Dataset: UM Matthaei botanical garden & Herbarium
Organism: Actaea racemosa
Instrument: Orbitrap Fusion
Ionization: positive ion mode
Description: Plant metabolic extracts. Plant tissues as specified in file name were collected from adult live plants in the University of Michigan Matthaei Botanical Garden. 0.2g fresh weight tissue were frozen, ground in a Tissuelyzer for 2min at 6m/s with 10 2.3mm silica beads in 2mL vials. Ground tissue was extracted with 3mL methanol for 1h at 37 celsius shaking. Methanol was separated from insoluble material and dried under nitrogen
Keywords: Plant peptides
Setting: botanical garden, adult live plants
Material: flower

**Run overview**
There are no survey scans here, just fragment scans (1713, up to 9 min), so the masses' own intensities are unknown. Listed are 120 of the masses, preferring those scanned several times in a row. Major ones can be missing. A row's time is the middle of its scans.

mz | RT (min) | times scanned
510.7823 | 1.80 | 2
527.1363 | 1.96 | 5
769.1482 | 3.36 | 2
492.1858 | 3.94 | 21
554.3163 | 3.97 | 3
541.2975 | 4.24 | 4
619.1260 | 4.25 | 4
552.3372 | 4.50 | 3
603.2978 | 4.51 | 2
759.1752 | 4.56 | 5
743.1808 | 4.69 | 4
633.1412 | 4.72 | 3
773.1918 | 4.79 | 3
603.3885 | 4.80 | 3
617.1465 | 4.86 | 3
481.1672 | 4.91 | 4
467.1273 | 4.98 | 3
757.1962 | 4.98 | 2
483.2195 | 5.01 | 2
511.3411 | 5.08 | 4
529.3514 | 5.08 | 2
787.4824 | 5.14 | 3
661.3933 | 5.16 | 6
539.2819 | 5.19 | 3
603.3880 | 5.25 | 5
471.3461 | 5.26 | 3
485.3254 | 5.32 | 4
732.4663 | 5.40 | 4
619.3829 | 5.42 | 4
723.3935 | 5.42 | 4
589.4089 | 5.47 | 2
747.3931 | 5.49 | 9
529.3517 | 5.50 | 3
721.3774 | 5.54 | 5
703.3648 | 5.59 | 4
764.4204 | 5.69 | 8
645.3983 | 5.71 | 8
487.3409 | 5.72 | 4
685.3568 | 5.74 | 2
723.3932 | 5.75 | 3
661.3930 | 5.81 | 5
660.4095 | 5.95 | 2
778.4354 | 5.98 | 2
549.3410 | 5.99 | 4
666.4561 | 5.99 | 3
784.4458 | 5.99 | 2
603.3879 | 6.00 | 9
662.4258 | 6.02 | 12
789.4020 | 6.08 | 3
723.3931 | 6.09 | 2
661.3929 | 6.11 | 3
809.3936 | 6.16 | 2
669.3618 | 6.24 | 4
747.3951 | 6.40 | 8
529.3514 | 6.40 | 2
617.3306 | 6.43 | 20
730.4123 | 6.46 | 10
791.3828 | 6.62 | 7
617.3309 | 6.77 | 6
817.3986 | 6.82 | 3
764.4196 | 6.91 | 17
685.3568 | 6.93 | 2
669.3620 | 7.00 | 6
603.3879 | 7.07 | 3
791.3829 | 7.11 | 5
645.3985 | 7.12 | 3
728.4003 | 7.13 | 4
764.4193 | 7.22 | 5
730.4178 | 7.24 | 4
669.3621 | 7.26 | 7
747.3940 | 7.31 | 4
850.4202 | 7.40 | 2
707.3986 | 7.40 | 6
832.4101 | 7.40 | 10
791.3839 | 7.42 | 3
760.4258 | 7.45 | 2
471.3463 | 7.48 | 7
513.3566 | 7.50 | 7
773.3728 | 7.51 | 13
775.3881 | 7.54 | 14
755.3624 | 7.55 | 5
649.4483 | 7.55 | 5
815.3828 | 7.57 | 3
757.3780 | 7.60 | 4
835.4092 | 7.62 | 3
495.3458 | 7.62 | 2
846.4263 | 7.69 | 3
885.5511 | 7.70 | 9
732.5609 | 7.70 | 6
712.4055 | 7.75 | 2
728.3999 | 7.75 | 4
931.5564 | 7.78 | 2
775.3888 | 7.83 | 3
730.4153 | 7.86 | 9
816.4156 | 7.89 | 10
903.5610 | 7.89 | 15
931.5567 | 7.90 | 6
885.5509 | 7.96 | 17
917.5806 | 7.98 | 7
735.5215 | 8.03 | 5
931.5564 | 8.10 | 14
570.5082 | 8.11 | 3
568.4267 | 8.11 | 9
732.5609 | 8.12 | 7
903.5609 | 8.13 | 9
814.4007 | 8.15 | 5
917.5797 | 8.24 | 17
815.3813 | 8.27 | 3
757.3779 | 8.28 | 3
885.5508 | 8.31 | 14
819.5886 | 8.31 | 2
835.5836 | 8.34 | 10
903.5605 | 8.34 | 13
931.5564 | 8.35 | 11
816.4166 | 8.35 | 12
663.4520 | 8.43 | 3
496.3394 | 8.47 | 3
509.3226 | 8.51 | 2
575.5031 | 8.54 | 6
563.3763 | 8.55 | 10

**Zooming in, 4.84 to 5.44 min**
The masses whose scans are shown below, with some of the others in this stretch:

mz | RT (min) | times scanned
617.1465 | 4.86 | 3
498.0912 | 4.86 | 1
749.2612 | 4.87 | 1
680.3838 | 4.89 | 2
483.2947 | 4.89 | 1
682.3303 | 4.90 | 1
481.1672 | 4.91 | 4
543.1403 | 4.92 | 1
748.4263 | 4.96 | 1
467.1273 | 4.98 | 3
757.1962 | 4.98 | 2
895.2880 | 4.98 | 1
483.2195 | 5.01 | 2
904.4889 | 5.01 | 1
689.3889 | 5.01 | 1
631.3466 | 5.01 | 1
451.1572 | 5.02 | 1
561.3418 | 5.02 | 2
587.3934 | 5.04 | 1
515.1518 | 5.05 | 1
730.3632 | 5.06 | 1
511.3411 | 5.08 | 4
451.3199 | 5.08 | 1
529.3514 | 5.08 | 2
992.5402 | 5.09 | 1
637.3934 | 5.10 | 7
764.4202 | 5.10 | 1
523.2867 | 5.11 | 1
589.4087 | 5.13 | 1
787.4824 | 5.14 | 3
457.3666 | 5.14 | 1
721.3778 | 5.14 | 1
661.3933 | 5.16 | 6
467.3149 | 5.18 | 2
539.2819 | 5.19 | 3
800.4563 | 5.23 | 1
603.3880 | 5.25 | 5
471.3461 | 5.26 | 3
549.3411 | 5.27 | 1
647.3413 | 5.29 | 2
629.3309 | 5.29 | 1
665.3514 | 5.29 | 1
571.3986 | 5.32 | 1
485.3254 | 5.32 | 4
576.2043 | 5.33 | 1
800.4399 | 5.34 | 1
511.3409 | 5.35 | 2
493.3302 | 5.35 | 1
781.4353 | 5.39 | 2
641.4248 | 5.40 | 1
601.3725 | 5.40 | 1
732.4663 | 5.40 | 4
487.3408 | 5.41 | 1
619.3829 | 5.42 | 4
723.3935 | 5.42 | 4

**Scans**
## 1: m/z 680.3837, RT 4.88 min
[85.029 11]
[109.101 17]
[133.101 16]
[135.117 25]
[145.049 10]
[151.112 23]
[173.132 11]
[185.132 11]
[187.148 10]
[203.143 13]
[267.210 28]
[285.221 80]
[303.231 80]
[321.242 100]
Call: Ion C32H58NO14+, likely [M+NH4]+ of C32H54O14; structure open. Class: Prenol lipids.
Fragment ions:
85.029 = C4H5O2+
109.101 = C8H13+
133.101 = C10H13+
135.117 = C10H15+
145.049 = C6H9O4+
151.112 = C10H15O+
173.132 = C13H17+
185.132 = C14H17+
203.143 = C14H19O+
267.210 = C20H27+
285.221 = C20H29O+
303.231 = C20H31O2+
321.242 = C20H33O3+

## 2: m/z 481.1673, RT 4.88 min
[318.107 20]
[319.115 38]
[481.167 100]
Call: Ion C21H30NaO11+, likely [M+Na]+ of C21H30O11; structure open.
Fragment ions:
318.107 = C15H19NaO6+•
319.115 = C15H20NaO6+
481.167 = precursor

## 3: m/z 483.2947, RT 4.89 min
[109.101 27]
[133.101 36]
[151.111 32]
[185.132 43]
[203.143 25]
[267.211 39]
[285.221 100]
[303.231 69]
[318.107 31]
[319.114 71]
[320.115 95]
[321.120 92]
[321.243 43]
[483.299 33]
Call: Tentative composition C26H43O8+. This scan alone may not settle the call.
Fragment ions:
109.101 = C8H13+
133.101 = C10H13+
151.111 = C10H15O+
185.132 = C14H17+
203.143 = C14H19O+
285.221 = C20H29O+
303.231 = C20H31O2+
321.243 = C20H33O3+
483.299 = precursor

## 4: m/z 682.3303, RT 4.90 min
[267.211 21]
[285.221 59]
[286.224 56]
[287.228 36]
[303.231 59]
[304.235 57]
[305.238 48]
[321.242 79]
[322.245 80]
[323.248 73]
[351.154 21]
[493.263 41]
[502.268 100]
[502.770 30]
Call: Neutral losses: C6H12O6 to 502.268. No confident formula. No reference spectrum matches.

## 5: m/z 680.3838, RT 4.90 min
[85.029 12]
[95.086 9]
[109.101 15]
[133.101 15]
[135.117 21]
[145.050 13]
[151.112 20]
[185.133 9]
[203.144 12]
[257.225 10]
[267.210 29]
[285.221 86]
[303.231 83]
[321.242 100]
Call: Ion C32H58NO14+, likely [M+NH4]+ of C32H54O14; structure open.
Fragment ions:
85.029 = C4H5O2+
95.086 = C7H11+
109.101 = C8H13+
133.101 = C10H13+
135.117 = C10H15+
145.050 = C6H9O4+
151.112 = C10H15O+
185.133 = C14H17+
203.144 = C14H19O+
257.225 = C19H29+
267.210 = C20H27+
285.221 = C20H29O+
303.231 = C20H31O2+
321.242 = C20H33O3+

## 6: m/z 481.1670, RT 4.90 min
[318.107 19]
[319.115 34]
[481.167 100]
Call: Ion C21H30NaO11+, likely [M+Na]+ of C21H30O11; structure open.
Fragment ions:
318.107 = C15H19NaO6+•
319.115 = C15H20NaO6+
481.167 = precursor

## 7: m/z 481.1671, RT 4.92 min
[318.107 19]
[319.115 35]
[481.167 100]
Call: Ion C21H30NaO11+, likely [M+Na]+ of C21H30O11; structure open.
Fragment ions:
318.107 = C15H19NaO6+•
319.115 = C15H20NaO6+
481.167 = precursor

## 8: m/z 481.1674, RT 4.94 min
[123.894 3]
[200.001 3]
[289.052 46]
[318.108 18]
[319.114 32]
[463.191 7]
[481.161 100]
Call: Neutral losses: C6H10O5 to 319.114. Formula candidates: C18H29N2O13+ 0.10. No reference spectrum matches.

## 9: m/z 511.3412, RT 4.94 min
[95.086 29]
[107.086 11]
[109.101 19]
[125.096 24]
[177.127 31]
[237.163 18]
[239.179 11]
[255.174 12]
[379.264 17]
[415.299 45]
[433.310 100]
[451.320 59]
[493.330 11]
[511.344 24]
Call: The ion is C32H47O5+.
Fragment ions:
95.086 = C7H11+
107.086 = C8H11+
109.101 = C8H13+
125.096 = C8H13O+
177.127 = C12H17O+
239.179 = C18H23+
255.174 = C18H23O+
379.264 = C26H35O2+
415.299 = C30H39O+
433.310 = C30H41O2+
451.320 = C30H43O3+
493.330 = C32H45O4+
511.344 = precursor

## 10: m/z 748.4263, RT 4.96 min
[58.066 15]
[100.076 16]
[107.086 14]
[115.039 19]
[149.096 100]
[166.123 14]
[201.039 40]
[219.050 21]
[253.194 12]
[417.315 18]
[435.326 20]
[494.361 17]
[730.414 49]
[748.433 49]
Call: Neutral losses: H2O to 730.414. Formula candidates: C40H62NO12+ 0.63; C33H67NO15P+ 0.33. If right, neutral C40H61NO12, [M+H]+. If C40H62NO12+: fragment formulas: 730.414 C40H60NO11+, 435.326 C30H43O2+, 417.315 C30H41O+, 253.194 C19H25+, 219.050 C8H11O7+, 166.123 C10H16NO+, 149.096 C10H13O+, 115.039 C5H7O3+, 107.086 C8H11+, 100.076 C5H10NO+, 58.066 C3H8N+. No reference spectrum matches.

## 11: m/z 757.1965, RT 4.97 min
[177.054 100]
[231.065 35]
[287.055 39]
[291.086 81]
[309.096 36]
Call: The ion is C36H37O18+.
Fragment ions:
177.054 = C10H9O3+
231.065 = C13H11O4+
287.055 = C15H11O6+
291.086 = C15H15O6+
309.096 = C15H17O7+

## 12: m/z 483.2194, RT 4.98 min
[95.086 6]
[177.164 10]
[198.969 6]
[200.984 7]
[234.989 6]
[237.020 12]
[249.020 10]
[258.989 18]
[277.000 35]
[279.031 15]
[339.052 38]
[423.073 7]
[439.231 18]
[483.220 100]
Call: Neutral losses: CO2 to 439.231. Low-mass fragments fit 95.086 C7H11+. No confident formula. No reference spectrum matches.

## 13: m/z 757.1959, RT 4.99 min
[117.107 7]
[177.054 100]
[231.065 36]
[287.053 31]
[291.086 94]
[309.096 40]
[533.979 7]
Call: Ion C36H37O18+, likely [M+H]+ of C36H36O18; structure open. Class: Flavonoids.
Fragment ions:
177.054 = C10H9O3+
231.065 = C13H11O4+
291.086 = C15H15O6+
309.096 = C15H17O7+

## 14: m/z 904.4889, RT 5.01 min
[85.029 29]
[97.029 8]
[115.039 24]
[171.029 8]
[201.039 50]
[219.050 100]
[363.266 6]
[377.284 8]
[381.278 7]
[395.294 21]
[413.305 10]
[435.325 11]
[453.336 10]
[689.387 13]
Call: Ion C44H74NO18+, likely [M+NH4]+ of C44H70O18; structure open. Class: Steroids and steroid derivatives.
Fragment ions:
85.029 = C4H5O2+
97.029 = C5H5O2+
115.039 = C5H7O3+
171.029 = C7H7O5+
219.050 = C8H11O7+
377.284 = C27H37O+
381.278 = C26H37O2+
395.294 = C27H39O2+
413.305 = C27H41O3+
435.325 = C30H43O2+
453.336 = C30H45O3+
Structure candidates for C44H70O18 [M+NH4]+, most likely first:
0.04 CC1=C(CCC(C)COC2OC(CO)C(O)C(O)C2O)OC2CC3C4CC(=O)C5CC(OC6OC(COC7OCC(O)C(O)C7O)C(O)C(O)C6O)CCC5(C)C4CCC3(C)C12
0.04 CC1CCC2(OC1)OC1CC3C4CC=C5CC(OC6OC(CO)C(OC7OC(CO)C(O)C(O)C7O)C(O)C6OC6OC(O)C(O)C(O)C6O)CCC5(C)C4CCC3(C)C1C2C
0.04 CC1CCC2(OC1)OC1CC3C4CC(=O)C5CC(OC6OC(COC7OCC(O)C(O)C7O)C(O)C(OC7OC(CO)C(O)C(O)C7O)C6O)CCC5(C)C4CCC3(C)C1C2C
0.04 CC1COC2(OC3CC4C5CC=C6CC(O)CC(OC7OC(CO)C(O)C(OC8OCC(O)C(O)C8O)C7OC7OC(C)C(O)C(O)C7O)C6(C)C5CCC4(C)C3C2C)C(O)C1
0.84 not listed

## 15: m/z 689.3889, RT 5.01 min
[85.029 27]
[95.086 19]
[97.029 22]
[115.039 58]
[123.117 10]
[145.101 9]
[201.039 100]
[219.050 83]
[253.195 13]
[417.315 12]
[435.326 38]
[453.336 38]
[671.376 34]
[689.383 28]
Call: Tentative composition C38H57O11+.
Fragment ions:
85.029 = C4H5O2+
95.086 = C7H11+
97.029 = C5H5O2+
115.039 = C5H7O3+
123.117 = C9H15+
145.101 = C11H13+
219.050 = C8H11O7+
253.195 = C19H25+
417.315 = C30H41O+
435.326 = C30H43O2+
453.336 = C30H45O3+
671.376 = C38H55O10+
689.383 = precursor

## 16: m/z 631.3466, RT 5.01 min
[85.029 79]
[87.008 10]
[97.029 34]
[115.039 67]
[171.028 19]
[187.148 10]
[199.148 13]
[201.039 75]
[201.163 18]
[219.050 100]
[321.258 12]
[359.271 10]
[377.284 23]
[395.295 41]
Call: Tentative composition C33H52NaO10+. Another ion of the same compound would help confirm this.
Fragment ions:
85.029 = C4H5O2+
87.008 = C3H3O3+
97.029 = C5H5O2+
115.039 = C5H7O3+
171.028 = C7H7O5+
199.148 = C15H19+
201.163 = C15H21+
219.050 = C8H11O7+
321.258 = C24H33+
395.295 = C27H39O2+

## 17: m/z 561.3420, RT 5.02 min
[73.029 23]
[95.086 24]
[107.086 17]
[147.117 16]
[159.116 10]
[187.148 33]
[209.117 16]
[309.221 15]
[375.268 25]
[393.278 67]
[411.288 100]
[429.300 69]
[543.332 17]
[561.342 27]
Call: The ion is C32H49O8+. Class: Steroids and steroid derivatives.
Fragment ions:
73.029 = C3H5O2+
95.086 = C7H11+
107.086 = C8H11+
147.117 = C11H15+
209.117 = C12H17O3+
309.221 = C22H29O+
393.278 = C27H37O2+
411.288 = C27H39O3+
429.300 = C27H41O4+
543.332 = C32H47O7+
561.342 = precursor

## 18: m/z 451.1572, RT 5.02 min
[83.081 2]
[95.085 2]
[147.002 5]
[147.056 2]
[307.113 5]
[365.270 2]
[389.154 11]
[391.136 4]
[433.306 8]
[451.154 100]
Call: Neutral losses: C2H4O2 to 391.136. Low-mass fragments fit 95.085 C7H11+. No confident formula. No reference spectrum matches.

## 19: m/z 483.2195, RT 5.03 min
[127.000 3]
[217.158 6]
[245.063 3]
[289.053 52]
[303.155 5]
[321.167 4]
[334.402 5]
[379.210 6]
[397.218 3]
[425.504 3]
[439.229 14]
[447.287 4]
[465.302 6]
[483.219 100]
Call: Ion C22H36NaO10+, likely [M+Na]+ of C22H36O10; structure open.
Fragment ions:
127.000 = C3H4NaO4+
217.158 = C15H21O+
245.063 = C8H14NaO7+
289.053 = C9H14NaO9+
321.167 = C16H26NaO5+
379.210 = C19H32NaO6+
439.229 = C21H36NaO8+
483.219 = precursor
Structure candidates for C22H36O10 [M+Na]+, most likely first:
0.08 CC1=C(CCC(C)O)C(C)(C)CC(OC2OC(COC(=O)CC(=O)O)C(O)C(O)C2O)C1 (in silico)
0.05 CC(C=CC1C(C)CC(O)CC1(C)C)OC1OC(COC(=O)CC(=O)O)C(O)C(O)C1O (in silico)
0.87 not listed

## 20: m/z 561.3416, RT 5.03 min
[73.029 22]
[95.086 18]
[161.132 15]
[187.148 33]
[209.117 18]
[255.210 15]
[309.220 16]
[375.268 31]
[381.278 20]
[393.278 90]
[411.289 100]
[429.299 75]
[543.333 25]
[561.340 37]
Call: Ion C32H49O8+, likely [M+H]+ of C32H48O8; structure open. Class: Steroids and steroid derivatives.
Fragment ions:
73.029 = C3H5O2+
95.086 = C7H11+
161.132 = C12H17+
209.117 = C12H17O3+
309.220 = C22H29O+
381.278 = C26H37O2+
393.278 = C27H37O2+
411.289 = C27H39O3+
429.299 = C27H41O4+
543.333 = C32H47O7+
561.340 = precursor

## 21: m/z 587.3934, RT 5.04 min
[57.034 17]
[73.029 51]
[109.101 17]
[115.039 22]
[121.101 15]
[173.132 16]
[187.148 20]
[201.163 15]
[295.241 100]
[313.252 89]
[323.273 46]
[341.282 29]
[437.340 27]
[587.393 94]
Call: Tentative composition C35H55O7+.
Fragment ions:
57.034 = C3H5O+
73.029 = C3H5O2+
109.101 = C8H13+
115.039 = C5H7O3+
173.132 = C13H17+
201.163 = C15H21+
295.241 = C22H31+
313.252 = C22H33O+
323.273 = C24H35+
437.340 = C30H45O2+
587.393 = precursor

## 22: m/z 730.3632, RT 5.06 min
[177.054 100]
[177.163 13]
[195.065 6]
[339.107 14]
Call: Formula candidates: C35H56NO15+ 0.60. If right, neutral C35H52O15, [M+NH4]+. If C35H56NO15+: peaks explained: 339.107 C16H19O8+, 195.065 C10H11O4+, 177.163 C13H21+, 177.054 C10H9O3+. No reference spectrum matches.

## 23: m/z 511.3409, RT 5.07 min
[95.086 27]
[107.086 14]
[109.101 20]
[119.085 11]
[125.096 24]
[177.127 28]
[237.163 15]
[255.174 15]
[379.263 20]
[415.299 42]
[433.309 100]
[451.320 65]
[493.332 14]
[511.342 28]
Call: The ion is C32H47O5+.
Fragment ions:
95.086 = C7H11+
107.086 = C8H11+
109.101 = C8H13+
119.085 = C9H11+
125.096 = C8H13O+
177.127 = C12H17O+
237.163 = C18H21+
255.174 = C18H23O+
379.263 = C26H35O2+
415.299 = C30H39O+
433.309 = C30H41O2+
451.320 = C30H43O3+
493.332 = C32H45O4+
511.342 = precursor

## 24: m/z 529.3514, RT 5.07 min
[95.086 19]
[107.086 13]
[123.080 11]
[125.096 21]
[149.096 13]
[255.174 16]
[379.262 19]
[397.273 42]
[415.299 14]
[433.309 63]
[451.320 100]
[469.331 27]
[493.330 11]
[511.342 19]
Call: The ion is C32H49O6+.
Fragment ions:
95.086 = C7H11+
107.086 = C8H11+
123.080 = C8H11O+
125.096 = C8H13O+
149.096 = C10H13O+
255.174 = C18H23O+
379.262 = C26H35O2+
397.273 = C26H37O3+
415.299 = C30H39O+
433.309 = C30H41O2+
451.320 = C30H43O3+
469.331 = C30H45O4+
493.330 = C32H45O4+
511.342 = C32H47O5+

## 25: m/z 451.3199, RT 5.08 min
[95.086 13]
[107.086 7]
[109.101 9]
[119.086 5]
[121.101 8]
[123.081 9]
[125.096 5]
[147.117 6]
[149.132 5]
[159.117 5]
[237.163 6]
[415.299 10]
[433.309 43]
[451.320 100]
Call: The ion is C30H43O3+.
Fragment ions:
95.086 = C7H11+
107.086 = C8H11+
109.101 = C8H13+
119.086 = C9H11+
123.081 = C8H11O+
125.096 = C8H13O+
147.117 = C11H15+
149.132 = C11H17+
237.163 = C18H21+
415.299 = C30H39O+
433.309 = C30H41O2+
451.320 = precursor

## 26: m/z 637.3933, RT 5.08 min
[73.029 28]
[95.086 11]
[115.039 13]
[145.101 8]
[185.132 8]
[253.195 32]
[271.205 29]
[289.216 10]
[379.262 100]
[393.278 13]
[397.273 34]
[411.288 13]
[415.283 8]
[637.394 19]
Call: Ion C35H57O10+, likely [M+H]+ of C35H56O10; structure open.
Fragment ions:
73.029 = C3H5O2+
95.086 = C7H11+
115.039 = C5H7O3+
145.101 = C11H13+
185.132 = C14H17+
253.195 = C19H25+
271.205 = C19H27O+
289.216 = C19H29O2+
397.273 = C26H37O3+
411.288 = C27H39O3+
415.283 = C26H39O4+
637.394 = precursor

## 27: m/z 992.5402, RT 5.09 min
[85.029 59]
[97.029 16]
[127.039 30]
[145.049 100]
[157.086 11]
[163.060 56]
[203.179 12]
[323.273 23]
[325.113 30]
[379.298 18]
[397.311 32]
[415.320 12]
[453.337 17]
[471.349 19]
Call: Ion C48H82NO20+, likely [M+NH4]+ of C48H78O20; structure open. Class: Prenol lipids.
Fragment ions:
85.029 = C4H5O2+
97.029 = C5H5O2+
127.039 = C6H7O3+
145.049 = C6H9O4+
157.086 = C8H13O3+
163.060 = C6H11O5+
203.179 = C15H23+
323.273 = C24H35+
325.113 = C12H21O10+
379.298 = C27H39O+
397.311 = C27H41O2+
415.320 = C27H43O3+
453.337 = C30H45O3+
471.349 = C30H47O4+

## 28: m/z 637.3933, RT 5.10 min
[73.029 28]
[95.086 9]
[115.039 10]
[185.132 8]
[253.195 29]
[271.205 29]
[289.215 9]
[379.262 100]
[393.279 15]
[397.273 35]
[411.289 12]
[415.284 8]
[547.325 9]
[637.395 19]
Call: Ion C35H57O10+, likely [M+H]+ of C35H56O10; structure open.
Fragment ions:
73.029 = C3H5O2+
95.086 = C7H11+
115.039 = C5H7O3+
185.132 = C14H17+
253.195 = C19H25+
271.205 = C19H27O+
289.215 = C19H29O2+
397.273 = C26H37O3+
411.289 = C27H39O3+
415.284 = C26H39O4+
547.325 = C31H47O8+
637.395 = precursor

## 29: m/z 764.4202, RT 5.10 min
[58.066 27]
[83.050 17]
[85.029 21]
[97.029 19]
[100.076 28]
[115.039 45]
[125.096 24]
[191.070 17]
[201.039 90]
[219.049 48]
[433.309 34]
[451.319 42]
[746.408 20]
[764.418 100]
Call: Tentative composition C40H62NO13+. Another ion of the same compound would help confirm this.
Fragment ions:
83.050 = C5H7O+
85.029 = C4H5O2+
97.029 = C5H5O2+
115.039 = C5H7O3+
125.096 = C8H13O+
191.070 = C11H11O3+
219.049 = C8H11O7+
433.309 = C30H41O2+
451.319 = C30H43O3+
746.408 = C40H60NO12+
764.418 = precursor

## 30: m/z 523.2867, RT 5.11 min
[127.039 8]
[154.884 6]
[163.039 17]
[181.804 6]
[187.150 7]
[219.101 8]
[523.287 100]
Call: Tentative composition C23H43N2O11+. Another ion of the same compound would help confirm this.
Fragment ions:
127.039 = C6H7O3+
163.039 = C9H7O3+
219.101 = C13H15O3+
523.287 = precursor

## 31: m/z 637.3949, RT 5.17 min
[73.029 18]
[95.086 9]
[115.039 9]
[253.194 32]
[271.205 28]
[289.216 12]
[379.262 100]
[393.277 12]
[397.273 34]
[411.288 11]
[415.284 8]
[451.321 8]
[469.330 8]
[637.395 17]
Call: Ion C35H57O10+, likely [M+H]+ of C35H56O10; structure open.
Fragment ions:
73.029 = C3H5O2+
95.086 = C7H11+
115.039 = C5H7O3+
253.194 = C19H25+
271.205 = C19H27O+
289.216 = C19H29O2+
397.273 = C26H37O3+
411.288 = C27H39O3+
415.284 = C26H39O4+
469.330 = C30H45O4+
637.395 = precursor

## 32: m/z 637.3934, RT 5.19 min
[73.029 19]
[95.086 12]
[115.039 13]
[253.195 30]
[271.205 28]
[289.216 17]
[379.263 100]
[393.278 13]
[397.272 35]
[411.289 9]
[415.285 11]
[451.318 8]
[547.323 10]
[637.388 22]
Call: Ion C35H57O10+, likely [M+H]+ of C35H56O10; structure open.

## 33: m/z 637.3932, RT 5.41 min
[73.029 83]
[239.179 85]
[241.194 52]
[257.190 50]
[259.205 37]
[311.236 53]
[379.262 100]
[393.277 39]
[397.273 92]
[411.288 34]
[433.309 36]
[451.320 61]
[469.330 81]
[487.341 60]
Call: Ion C35H57O10+, likely [M+H]+ of C35H56O10; structure open.
Fragment ions:
73.029 = C3H5O2+
239.179 = C18H23+
241.194 = C18H25+
257.190 = C18H25O+
259.205 = C18H27O+
311.236 = C22H31O+
397.273 = C26H37O3+
411.288 = C27H39O3+
469.330 = C30H45O4+
487.341 = C30H47O5+

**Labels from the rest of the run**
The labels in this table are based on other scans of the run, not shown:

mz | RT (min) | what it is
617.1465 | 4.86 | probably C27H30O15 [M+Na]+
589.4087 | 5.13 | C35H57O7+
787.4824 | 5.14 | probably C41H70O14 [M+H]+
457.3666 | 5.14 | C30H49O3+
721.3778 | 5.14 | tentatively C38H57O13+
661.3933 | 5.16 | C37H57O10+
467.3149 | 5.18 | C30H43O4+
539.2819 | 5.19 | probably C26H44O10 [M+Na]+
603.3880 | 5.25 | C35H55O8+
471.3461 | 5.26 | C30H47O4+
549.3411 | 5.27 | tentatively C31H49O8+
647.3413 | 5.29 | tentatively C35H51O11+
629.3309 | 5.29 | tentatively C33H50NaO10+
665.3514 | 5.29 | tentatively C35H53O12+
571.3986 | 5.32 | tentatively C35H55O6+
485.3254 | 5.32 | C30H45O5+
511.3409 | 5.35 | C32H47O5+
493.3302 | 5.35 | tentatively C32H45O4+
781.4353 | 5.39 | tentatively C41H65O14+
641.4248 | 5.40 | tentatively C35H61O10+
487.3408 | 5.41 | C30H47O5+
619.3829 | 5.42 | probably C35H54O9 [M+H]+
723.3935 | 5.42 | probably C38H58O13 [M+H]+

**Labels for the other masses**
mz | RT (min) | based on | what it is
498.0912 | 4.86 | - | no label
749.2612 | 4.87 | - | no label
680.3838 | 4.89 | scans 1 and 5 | probably C32H54O14 [M+NH4]+
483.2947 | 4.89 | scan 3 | tentatively C26H43O8+
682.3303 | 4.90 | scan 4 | no label
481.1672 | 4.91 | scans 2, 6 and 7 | probably C21H30O11 [M+Na]+
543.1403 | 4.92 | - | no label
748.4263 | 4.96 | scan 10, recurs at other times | no label (perhaps background, or a peak's tail)
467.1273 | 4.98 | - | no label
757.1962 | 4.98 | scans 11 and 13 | probably C36H36O18 [M+H]+
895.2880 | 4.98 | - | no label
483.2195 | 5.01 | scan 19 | probably C22H36O10 [M+Na]+
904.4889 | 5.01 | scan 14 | probably C44H70O18 [M+NH4]+
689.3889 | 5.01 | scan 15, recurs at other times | tentatively C38H57O11+ (perhaps background, or a peak's tail)
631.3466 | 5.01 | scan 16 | tentatively C33H52NaO10+
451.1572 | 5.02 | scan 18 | no label
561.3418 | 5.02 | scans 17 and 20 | probably C32H48O8 [M+H]+
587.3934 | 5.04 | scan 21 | tentatively C35H55O7+
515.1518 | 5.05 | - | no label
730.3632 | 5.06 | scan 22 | no label
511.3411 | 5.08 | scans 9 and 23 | C32H47O5+
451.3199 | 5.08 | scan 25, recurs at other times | C30H43O3+ (perhaps background, or a peak's tail)
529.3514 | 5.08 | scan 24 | C32H49O6+
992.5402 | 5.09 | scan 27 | probably C48H78O20 [M+NH4]+
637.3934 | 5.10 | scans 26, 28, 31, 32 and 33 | probably C35H56O10 [M+H]+
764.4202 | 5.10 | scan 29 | tentatively C40H62NO13+
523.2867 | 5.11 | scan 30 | tentatively C23H43N2O11+
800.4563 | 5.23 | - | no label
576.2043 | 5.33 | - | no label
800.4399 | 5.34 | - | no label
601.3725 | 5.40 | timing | probably [M+H-H2O]+ of the molecule that gives 619.3829 (C35H54O9)
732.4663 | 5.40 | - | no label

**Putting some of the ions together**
- At 5.42 min, 2 masses probably come from one molecule, C35H54O9: 619.3829 [M+H]+ and 601.3725 [M+H-H2O]+.